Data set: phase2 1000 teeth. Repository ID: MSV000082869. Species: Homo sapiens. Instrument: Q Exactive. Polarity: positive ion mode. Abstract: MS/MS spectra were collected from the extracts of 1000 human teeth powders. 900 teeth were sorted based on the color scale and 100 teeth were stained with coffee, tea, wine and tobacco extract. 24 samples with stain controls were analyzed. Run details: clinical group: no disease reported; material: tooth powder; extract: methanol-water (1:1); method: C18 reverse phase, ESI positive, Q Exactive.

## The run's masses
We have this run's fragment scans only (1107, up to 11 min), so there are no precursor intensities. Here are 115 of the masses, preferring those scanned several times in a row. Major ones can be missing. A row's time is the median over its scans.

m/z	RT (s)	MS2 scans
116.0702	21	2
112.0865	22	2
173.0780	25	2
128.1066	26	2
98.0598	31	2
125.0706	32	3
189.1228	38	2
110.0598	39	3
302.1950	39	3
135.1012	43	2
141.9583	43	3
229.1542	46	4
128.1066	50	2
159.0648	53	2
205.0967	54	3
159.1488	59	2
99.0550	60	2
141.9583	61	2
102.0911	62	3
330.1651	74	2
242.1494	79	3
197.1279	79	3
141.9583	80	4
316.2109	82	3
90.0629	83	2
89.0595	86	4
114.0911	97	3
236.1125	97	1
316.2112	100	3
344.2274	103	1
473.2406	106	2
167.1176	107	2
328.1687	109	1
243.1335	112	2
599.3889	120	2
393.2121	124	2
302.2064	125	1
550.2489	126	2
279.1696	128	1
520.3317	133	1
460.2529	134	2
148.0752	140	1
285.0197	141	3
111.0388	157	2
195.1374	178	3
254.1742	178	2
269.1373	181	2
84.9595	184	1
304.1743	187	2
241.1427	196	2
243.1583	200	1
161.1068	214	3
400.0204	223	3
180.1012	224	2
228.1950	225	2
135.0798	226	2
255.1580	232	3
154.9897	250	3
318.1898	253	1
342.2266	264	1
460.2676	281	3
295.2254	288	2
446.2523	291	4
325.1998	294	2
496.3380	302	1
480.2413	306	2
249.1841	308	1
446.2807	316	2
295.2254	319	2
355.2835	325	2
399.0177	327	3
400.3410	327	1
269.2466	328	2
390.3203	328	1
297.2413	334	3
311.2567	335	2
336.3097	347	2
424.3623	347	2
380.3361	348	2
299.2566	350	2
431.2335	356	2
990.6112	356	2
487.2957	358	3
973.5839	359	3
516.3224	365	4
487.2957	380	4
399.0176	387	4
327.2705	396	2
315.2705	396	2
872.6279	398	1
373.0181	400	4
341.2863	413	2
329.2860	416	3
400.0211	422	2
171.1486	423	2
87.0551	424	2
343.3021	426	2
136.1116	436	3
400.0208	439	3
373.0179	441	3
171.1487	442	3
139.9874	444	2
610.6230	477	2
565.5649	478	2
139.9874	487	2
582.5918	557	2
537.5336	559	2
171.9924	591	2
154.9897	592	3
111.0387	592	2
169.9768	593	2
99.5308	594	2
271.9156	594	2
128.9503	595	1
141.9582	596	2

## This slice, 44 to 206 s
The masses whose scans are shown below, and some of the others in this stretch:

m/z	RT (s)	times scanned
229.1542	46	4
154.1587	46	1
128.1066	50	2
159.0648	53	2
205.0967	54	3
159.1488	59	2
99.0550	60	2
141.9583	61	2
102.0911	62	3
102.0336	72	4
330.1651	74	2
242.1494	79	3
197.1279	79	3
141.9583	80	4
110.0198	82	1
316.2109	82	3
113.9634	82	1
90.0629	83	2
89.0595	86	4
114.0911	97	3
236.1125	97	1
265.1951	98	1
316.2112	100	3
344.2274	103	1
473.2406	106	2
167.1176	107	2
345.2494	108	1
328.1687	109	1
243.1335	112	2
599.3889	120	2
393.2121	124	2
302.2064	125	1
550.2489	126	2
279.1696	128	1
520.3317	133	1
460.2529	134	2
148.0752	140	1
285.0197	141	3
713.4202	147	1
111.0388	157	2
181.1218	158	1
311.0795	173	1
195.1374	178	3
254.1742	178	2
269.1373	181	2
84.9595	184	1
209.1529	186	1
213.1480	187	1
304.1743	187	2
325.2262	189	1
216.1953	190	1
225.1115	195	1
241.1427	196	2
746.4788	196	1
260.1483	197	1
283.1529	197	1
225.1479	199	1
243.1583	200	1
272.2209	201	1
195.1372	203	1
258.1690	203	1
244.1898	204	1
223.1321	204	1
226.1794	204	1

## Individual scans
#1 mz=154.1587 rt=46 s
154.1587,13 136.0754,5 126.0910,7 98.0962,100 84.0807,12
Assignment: Likely formula C10H19N ([M+H]+, ion C10H20N+). Confidence 0.76.
Assigned peaks: 84.0807: C5H10N+ (C5H10 lost); 98.0962: C6H12N+ (C4H8 lost); 154.1587: precursor

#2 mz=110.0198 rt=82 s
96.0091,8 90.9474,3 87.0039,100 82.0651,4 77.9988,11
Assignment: Reads as inorganic or metal-containing ion. Confidence 0.92.

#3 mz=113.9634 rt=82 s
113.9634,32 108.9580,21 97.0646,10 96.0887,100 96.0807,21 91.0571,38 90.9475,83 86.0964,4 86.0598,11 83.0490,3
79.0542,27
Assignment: No annotation.

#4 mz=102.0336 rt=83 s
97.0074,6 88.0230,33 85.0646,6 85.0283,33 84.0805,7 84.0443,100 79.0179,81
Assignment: No confident match or formula.

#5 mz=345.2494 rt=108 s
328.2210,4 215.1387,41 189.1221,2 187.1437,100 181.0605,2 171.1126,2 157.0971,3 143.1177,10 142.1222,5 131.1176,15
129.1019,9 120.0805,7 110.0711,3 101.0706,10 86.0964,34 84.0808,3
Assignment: Best ion formula, uncertain: C16H33N4O4+. Confidence 0.62.
Assigned peaks: 86.0964: C5H12N+; 101.0706: C4H9N2O+; 120.0805: C8H10N+; 129.1019: C6H13N2O+; 131.1176: C6H15N2O+; 142.1222: C8H16NO+; 143.1177: C7H15N2O+; 187.1437: C9H19N2O2+; 215.1387: C10H19N2O3+

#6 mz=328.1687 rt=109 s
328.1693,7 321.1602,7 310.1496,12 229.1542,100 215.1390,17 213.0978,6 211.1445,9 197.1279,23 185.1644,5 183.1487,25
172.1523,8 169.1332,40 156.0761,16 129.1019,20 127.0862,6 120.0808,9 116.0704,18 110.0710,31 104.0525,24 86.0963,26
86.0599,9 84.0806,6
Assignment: Formula candidates: C15H26N3O3S+ 0.10. Low-mass fragments fit 169.1332 C9H17N2O+, 156.0761 C6H10N3O2+, 129.1019 C6H13N2O+, 127.0862 C6H11N2O+, 120.0808 C8H10N+, 116.0704 C5H10NO2+, 110.0710 C5H8N3+, 86.0963 C5H12N+, 86.0599 C4H8NO+, 84.0806 C5H10N+.

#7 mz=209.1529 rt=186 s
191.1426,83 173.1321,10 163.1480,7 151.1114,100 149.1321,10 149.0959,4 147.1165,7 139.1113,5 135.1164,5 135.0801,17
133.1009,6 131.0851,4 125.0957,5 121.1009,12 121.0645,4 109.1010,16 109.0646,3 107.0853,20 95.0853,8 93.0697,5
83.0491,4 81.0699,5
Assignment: Composition C13H21O2+; not identified further. Confidence 1.00.
Assigned peaks: 81.0699: C6H9+; 83.0491: C5H7O+; 93.0697: C7H9+; 95.0853: C7H11+; 107.0853: C8H11+; 109.1010: C8H13+; 121.0645: C8H9O+ (C5H12O lost); 121.1009: C9H13+ (C4H8O2 lost); 125.0957: C8H13O+ (C5H8O lost); 133.1009: C10H13+ (C3H8O2 lost); 135.0801: C9H11O+ (C4H10O lost); 135.1164: C10H15+ (C3H6O2 lost); 139.1113: C9H15O+ (C4H6O lost); 147.1165: C11H15+ (C2H6O2 lost); 149.0959: C10H13O+ (C3H8O lost); 149.1321: C11H17+ (C2H4O2 lost); 151.1114: C10H15O+ (C3H6O lost); 163.1480: C12H19+ (CH2O2 lost); 173.1321: C13H17+ (2 H2O lost); 191.1426: C13H19O+ (H2O lost)

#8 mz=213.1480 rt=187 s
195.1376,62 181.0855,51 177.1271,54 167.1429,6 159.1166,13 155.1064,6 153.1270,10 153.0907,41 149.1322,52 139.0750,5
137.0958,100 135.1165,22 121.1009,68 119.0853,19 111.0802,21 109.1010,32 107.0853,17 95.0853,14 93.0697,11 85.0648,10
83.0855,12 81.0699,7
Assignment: Composition C12H21O3+; not identified further. Confidence 1.00.
Assigned peaks: 81.0699: C6H9+; 83.0855: C6H11+; 85.0648: C5H9O+; 93.0697: C7H9+; 95.0853: C7H11+; 107.0853: C8H11+; 109.1010: C8H13+; 111.0802: C7H11O+; 119.0853: C9H11+; 121.1009: C9H13+ (C3H8O3 lost); 135.1165: C10H15+ (C2H6O3 lost); 137.0958: C9H13O+ (C3H8O2 lost); 139.0750: C8H11O2+ (C4H10O lost); 149.1322: C11H17+ (CH2O2 + H2O lost); 153.0907: C9H13O2+ (C3H8O lost); 153.1270: C10H17O+ (C2H4O2 lost); 155.1064: C9H15O2+ (C3H6O lost); 159.1166: C12H15+ (3 H2O lost); 167.1429: C11H19O+ (CH2O2 lost); 177.1271: C12H17O+ (2 H2O lost); 195.1376: C12H19O2+ (H2O lost)

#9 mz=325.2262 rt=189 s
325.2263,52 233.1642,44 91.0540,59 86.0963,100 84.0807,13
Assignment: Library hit: Denatonium; C21H29N2O; [M]+; CC[N+](CC)(CC(=O)Nc1c(C)cccc1C)Cc1ccccc1. (Organic acids and derivatives / Carboxylic acids and derivatives).
Assigned peaks: 84.0807: C5H10N+; 86.0963: C5H12N+; 91.0540: C7H7+ benzyl/tropylium; 233.1642: C14H21N2O+ (C7H8 lost); 325.2263: precursor

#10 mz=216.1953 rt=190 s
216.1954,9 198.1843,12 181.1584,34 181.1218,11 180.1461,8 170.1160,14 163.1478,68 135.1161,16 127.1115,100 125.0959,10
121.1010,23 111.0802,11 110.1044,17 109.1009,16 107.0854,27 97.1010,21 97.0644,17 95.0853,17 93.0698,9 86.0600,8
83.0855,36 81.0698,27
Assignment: Composition C12H26NO2+; not identified further. Confidence 1.00.
Assigned peaks: 81.0698: C6H9+; 83.0855: C6H11+; 86.0600: C4H8NO+; 93.0698: C7H9+; 95.0853: C7H11+; 97.0644: C6H9O+; 97.1010: C7H13+; 107.0854: C8H11+; 109.1009: C8H13+; 111.0802: C7H11O+; 121.1010: C9H13+; 127.1115: C8H15O+ (C4H11NO lost); 135.1161: C10H15+; 163.1478: C12H19+ (2 H2O + NH3 lost); 181.1584: C12H21O+ (H2O + NH3 lost); 198.1843: C12H24NO+ (H2O lost); 216.1954: precursor

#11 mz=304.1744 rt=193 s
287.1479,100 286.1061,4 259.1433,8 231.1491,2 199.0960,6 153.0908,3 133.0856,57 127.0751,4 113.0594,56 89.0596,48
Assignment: Composition C14H26NO6+; not identified further. Confidence 0.98.
Assigned peaks: 89.0596: C4H9O2+; 113.0594: C6H9O2+; 133.0856: C6H13O3+; 199.0960: C10H15O4+; 287.1479: C14H23O6+ (NH3 lost)

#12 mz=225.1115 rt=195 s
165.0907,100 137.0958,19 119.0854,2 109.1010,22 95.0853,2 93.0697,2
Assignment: Composition C12H17O4+; not identified further. Confidence 1.00.
Assigned peaks: 109.1010: C8H13+; 137.0958: C9H13O+ (C3H4O3 lost); 165.0907: C10H13O2+ (C2H4O2 lost)

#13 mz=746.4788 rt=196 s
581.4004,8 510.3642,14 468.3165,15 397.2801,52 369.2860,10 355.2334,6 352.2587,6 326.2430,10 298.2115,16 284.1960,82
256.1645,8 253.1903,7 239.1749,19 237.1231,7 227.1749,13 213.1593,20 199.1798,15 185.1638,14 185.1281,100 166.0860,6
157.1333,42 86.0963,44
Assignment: Likely formula C38H63N7O8 ([M+H]+, ion C38H64N7O8+). Confidence 0.99. Class: Polypeptides.
Assigned peaks: 86.0963: C5H12N+; 157.1333: C8H17N2O+; 166.0860: C9H12NO2+; 185.1281: C9H17N2O2+; 185.1638: C10H21N2O+; 199.1798: C11H23N2O+; 213.1593: C11H21N2O2+; 227.1749: C12H23N2O2+; 237.1231: C12H17N2O3+; 239.1749: C13H23N2O2+; 253.1903: C14H25N2O2+; 256.1645: C12H22N3O3+; 284.1960: C14H26N3O3+; 298.2115: C15H28N3O3+; 326.2430: C17H32N3O3+; 352.2587: C19H34N3O3+; 369.2860: C19H37N4O3+; 468.3165: C23H42N5O5+; 510.3642: C26H48N5O5+; 581.4004: C29H53N6O6+

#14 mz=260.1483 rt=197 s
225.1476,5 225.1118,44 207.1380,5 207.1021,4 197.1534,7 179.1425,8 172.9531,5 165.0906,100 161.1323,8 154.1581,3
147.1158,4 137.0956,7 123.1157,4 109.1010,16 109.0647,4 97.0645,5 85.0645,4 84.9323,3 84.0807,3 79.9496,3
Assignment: Likely formula C12H18O5 ([M+NH4]+, ion C12H22NO5+). Confidence 0.93.
Assigned peaks: 85.0645: C5H9O+; 97.0645: C6H9O+; 109.0647: C7H9O+; 109.1010: C8H13+; 123.1157: C9H15+; 137.0956: C9H13O+; 165.0906: C10H13O2+; 225.1118: C12H17O4+ (H2O + NH3 lost)

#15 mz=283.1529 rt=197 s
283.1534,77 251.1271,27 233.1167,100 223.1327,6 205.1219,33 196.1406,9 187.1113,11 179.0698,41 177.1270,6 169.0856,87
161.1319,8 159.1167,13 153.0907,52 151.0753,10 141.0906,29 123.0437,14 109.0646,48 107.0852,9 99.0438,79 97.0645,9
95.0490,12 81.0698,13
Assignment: Composition C15H23O5+; not identified further. Confidence 0.99.
Assigned peaks: 81.0698: C6H9+; 95.0490: C6H7O+; 97.0645: C6H9O+; 99.0438: C5H7O2+; 107.0852: C8H11+; 109.0646: C7H9O+; 123.0437: C7H7O2+; 141.0906: C8H13O2+; 151.0753: C9H11O2+; 153.0907: C9H13O2+; 159.1167: C12H15+; 161.1319: C12H17+; 169.0856: C9H13O3+; 177.1270: C12H17O+; 179.0698: C10H11O3+; 187.1113: C13H15O+; 205.1219: C13H17O2+ (C2H6O3 lost); 223.1327: C13H19O3+ (C2H4O2 lost); 233.1167: C14H17O3+; 251.1271: C14H19O4+ (CH4O lost); 283.1534: precursor

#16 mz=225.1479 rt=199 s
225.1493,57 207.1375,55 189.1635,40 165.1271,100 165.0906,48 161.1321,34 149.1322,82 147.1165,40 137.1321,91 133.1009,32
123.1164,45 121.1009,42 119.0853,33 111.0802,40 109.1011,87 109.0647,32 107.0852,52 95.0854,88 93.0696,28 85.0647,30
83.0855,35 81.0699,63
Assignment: Composition C13H21O3+; not identified further. Confidence 1.00.
Assigned peaks: 81.0699: C6H9+; 83.0855: C6H11+; 85.0647: C5H9O+; 93.0696: C7H9+; 95.0854: C7H11+; 107.0852: C8H11+; 109.0647: C7H9O+; 109.1011: C8H13+; 111.0802: C7H11O+; 119.0853: C9H11+; 121.1009: C9H13+; 123.1164: C9H15+; 133.1009: C10H13+ (C3H8O3 lost); 137.1321: C10H17+ (C3H4O3 lost); 147.1165: C11H15+ (C2H6O3 lost); 149.1322: C11H17+ (C2H4O3 lost); 161.1321: C12H17+ (CH2O2 + H2O lost); 165.0906: C10H13O2+ (C3H8O lost); 165.1271: C11H17O+ (C2H4O2 lost); 207.1375: C13H19O2+ (H2O lost); 225.1493: precursor

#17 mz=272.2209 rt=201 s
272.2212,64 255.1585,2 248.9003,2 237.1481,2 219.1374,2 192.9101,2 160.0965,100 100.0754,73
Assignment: Likely formula C15H29NO3 ([M+H]+, ion C15H30NO3+). Confidence 0.96.
Assigned peaks: 100.0754: C5H10NO+; 160.0965: C7H14NO3+; 272.2212: precursor

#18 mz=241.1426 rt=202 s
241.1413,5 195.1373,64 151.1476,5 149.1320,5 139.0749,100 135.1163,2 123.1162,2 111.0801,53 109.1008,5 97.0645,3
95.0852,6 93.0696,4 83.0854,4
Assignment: Composition C13H21O4+; not identified further. Confidence 0.99.
Assigned peaks: 83.0854: C6H11+; 95.0852: C7H11+; 109.1008: C8H13+; 111.0801: C7H11O+; 139.0749: C8H11O2+; 149.1320: C11H17+ (C2H4O4 lost); 151.1476: C11H19+ (C2H2O4 lost); 195.1373: C12H19O2+ (CH2O2 lost); 241.1413: precursor

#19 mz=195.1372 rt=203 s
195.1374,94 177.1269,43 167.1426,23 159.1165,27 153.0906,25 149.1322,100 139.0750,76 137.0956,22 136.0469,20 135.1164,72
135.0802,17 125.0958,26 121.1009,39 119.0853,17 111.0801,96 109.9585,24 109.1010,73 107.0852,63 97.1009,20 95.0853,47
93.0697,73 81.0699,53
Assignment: Composition C12H19O2+; not identified further. Confidence 1.00.
Assigned peaks: 81.0699: C6H9+; 93.0697: C7H9+; 95.0853: C7H11+; 97.1009: C7H13+ (C5H6O2 lost); 107.0852: C8H11+ (C4H8O2 lost); 109.1010: C8H13+ (C4H6O2 lost); 111.0801: C7H11O+ (C5H8O lost); 119.0853: C9H11+ (C3H8O2 lost); 121.1009: C9H13+ (C3H6O2 lost); 125.0958: C8H13O+ (C4H6O lost); 135.0802: C9H11O+ (C3H8O lost); 135.1164: C10H15+ (C2H4O2 lost); 137.0956: C9H13O+ (C3H6O lost); 139.0750: C8H11O2+ (C4H8 lost); 149.1322: C11H17+ (CH2O2 lost); 153.0906: C9H13O2+ (C3H6 lost); 159.1165: C12H15+ (2 H2O lost); 167.1426: C11H19O+ (CO lost); 177.1269: C12H17O+ (H2O lost); 195.1374: precursor

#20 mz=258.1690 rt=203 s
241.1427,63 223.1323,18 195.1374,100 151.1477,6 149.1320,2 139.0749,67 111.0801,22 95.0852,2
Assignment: Composition C13H24NO4+; not identified further. Confidence 1.00.
Assigned peaks: 111.0801: C7H11O+; 139.0749: C8H11O2+; 151.1477: C11H19+; 195.1374: C12H19O2+ (CH5NO2 lost); 223.1323: C13H19O3+ (H2O + NH3 lost); 241.1427: C13H21O4+ (NH3 lost)

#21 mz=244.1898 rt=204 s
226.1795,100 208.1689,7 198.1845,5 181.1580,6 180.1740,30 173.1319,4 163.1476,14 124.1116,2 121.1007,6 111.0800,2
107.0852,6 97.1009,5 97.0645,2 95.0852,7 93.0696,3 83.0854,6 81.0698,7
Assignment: Likely formula C13H25NO3 ([M+H]+, ion C13H26NO3+). Confidence 0.99. Class: Fatty Acyls.
Assigned peaks: 81.0698: C6H9+; 83.0854: C6H11+; 95.0852: C7H11+; 97.1009: C7H13+; 107.0852: C8H11+; 121.1007: C9H13+; 163.1476: C12H19+; 173.1319: C13H17+; 180.1740: C12H22N+ (CH2O2 + H2O lost); 181.1580: C12H21O+ (CH5NO2 lost); 198.1845: C12H24NO+ (CH2O2 lost); 208.1689: C13H22NO+ (2 H2O lost); 226.1795: C13H24NO2+ (H2O lost)
Chance of each structure for C13H25NO3 [M+H]+: 13-amino-13-oxotridecanoic acid, NC(=O)CCCCCCCCCCCC(=O)O (in silico): 0.21; other: 0.79

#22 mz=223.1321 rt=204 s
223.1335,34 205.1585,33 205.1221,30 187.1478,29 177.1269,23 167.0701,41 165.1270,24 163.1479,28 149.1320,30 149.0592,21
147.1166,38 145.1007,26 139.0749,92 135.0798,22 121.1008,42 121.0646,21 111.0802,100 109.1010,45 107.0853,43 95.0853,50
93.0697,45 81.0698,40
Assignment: Composition C13H19O3+; not identified further. Confidence 0.98.
Assigned peaks: 81.0698: C6H9+; 93.0697: C7H9+; 95.0853: C7H11+; 107.0853: C8H11+; 109.1010: C8H13+; 111.0802: C7H11O+; 121.0646: C8H9O+; 121.1008: C9H13+; 135.0798: C9H11O+ (C4H8O2 lost); 139.0749: C8H11O2+ (C5H8O lost); 145.1007: C11H13+ (C2H6O3 lost); 147.1166: C11H15+ (C2H4O3 lost); 149.0592: C9H9O2+ (C4H10O lost); 149.1320: C11H17+ (C2H2O3 lost); 165.1270: C11H17O+ (C2H2O2 lost); 167.0701: C9H11O3+ (C4H8 lost); 177.1269: C12H17O+ (CH2O2 lost); 205.1221: C13H17O2+ (H2O lost); 223.1335: precursor

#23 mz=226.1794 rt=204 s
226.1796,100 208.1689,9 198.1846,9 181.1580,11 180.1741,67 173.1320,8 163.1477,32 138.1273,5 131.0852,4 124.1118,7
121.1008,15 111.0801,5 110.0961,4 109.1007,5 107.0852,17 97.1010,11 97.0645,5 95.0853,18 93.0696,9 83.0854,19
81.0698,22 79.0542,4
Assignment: Comes out with scan 21, and the two masses fit one molecule, C13H25NO3, as [M+H]+ there and [M+H-H2O]+ here. That would make the ion C13H24NO2+.
Assigned peaks: 79.0542: C6H7+; 81.0698: C6H9+; 83.0854: C6H11+; 93.0696: C7H9+; 95.0853: C7H11+; 97.0645: C6H9O+; 97.1010: C7H13+; 107.0852: C8H11+; 109.1007: C8H13+; 110.0961: C7H12N+; 111.0801: C7H11O+; 121.1008: C9H13+; 124.1118: C8H14N+; 131.0852: C10H11+; 138.1273: C9H16N+ (C4H8O2 lost); 163.1477: C12H19+ (CH5NO2 lost); 173.1320: C13H17+ (2 H2O + NH3 lost); 180.1741: C12H22N+ (CH2O2 lost); 181.1580: C12H21O+ (CH3NO lost); 208.1689: C13H22NO+ (H2O lost); 226.1796: precursor

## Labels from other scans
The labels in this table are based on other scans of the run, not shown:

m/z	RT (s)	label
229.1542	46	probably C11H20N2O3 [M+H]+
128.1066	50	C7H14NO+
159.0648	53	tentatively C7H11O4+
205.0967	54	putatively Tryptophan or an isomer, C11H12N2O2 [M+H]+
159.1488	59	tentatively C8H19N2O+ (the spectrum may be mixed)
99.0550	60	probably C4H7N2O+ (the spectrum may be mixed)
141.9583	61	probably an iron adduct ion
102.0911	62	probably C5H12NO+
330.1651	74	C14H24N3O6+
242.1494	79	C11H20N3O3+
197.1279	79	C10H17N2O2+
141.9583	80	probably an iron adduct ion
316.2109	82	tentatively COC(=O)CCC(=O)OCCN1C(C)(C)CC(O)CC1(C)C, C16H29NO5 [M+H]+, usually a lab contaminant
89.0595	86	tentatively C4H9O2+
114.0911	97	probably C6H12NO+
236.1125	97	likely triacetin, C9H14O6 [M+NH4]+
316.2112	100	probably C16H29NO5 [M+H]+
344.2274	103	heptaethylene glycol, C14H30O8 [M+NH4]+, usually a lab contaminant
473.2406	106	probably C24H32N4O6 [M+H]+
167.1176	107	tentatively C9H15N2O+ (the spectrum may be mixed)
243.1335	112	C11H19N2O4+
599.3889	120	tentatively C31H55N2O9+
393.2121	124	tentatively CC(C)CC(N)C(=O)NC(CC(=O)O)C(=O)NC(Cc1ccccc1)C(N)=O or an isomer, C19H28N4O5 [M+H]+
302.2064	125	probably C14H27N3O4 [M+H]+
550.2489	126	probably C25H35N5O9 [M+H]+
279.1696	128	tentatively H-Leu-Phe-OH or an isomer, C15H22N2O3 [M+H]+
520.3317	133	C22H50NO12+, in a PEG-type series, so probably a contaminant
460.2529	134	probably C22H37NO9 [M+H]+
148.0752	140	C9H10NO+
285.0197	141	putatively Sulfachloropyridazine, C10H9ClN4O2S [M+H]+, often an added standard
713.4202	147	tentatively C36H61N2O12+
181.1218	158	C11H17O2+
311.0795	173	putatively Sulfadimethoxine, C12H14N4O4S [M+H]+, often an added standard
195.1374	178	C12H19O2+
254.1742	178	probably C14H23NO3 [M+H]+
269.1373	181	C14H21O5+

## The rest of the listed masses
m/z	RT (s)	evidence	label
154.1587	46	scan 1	probably C10H19N [M+H]+
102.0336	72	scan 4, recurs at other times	unlabelled (perhaps background, or a peak's tail)
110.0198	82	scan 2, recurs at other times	probably an inorganic or metal-containing ion (perhaps background, or a peak's tail)
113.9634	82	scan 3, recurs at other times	unlabelled (perhaps background, or a peak's tail)
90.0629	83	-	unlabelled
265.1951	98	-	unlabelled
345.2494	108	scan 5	tentatively C16H33N4O4+
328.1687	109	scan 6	unlabelled
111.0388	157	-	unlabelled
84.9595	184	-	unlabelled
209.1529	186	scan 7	C13H21O2+
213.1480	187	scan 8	C12H21O3+
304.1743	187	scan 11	C14H26NO6+
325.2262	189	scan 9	putatively Denatonium, C21H29N2O [M]+, usually a lab contaminant
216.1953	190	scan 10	C12H26NO2+
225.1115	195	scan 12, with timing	probably [M+H-H2O]+ of the molecule that gives 260.1483 (C12H18O5)
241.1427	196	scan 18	C13H21O4+
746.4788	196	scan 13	probably C38H63N7O8 [M+H]+
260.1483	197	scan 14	probably C12H18O5 [M+NH4]+
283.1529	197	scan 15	C15H23O5+
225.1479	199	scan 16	C13H21O3+
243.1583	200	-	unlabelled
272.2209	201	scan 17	probably C15H29NO3 [M+H]+
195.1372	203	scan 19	C12H19O2+
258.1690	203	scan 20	C13H24NO4+
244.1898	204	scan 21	probably C13H25NO3 [M+H]+
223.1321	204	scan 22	C13H19O3+
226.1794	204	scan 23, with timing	probably [M+H-H2O]+ of the molecule that gives 244.1898 (C13H25NO3)

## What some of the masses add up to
- At 197 s, 2 masses probably come from one molecule, C12H18O5: 260.1483 [M+NH4]+ and 225.1115 [M+H-H2O]+.
- At 204 s, 2 masses probably come from one molecule, C13H25NO3: 244.1898 [M+H]+ and 226.1794 [M+H-H2O]+.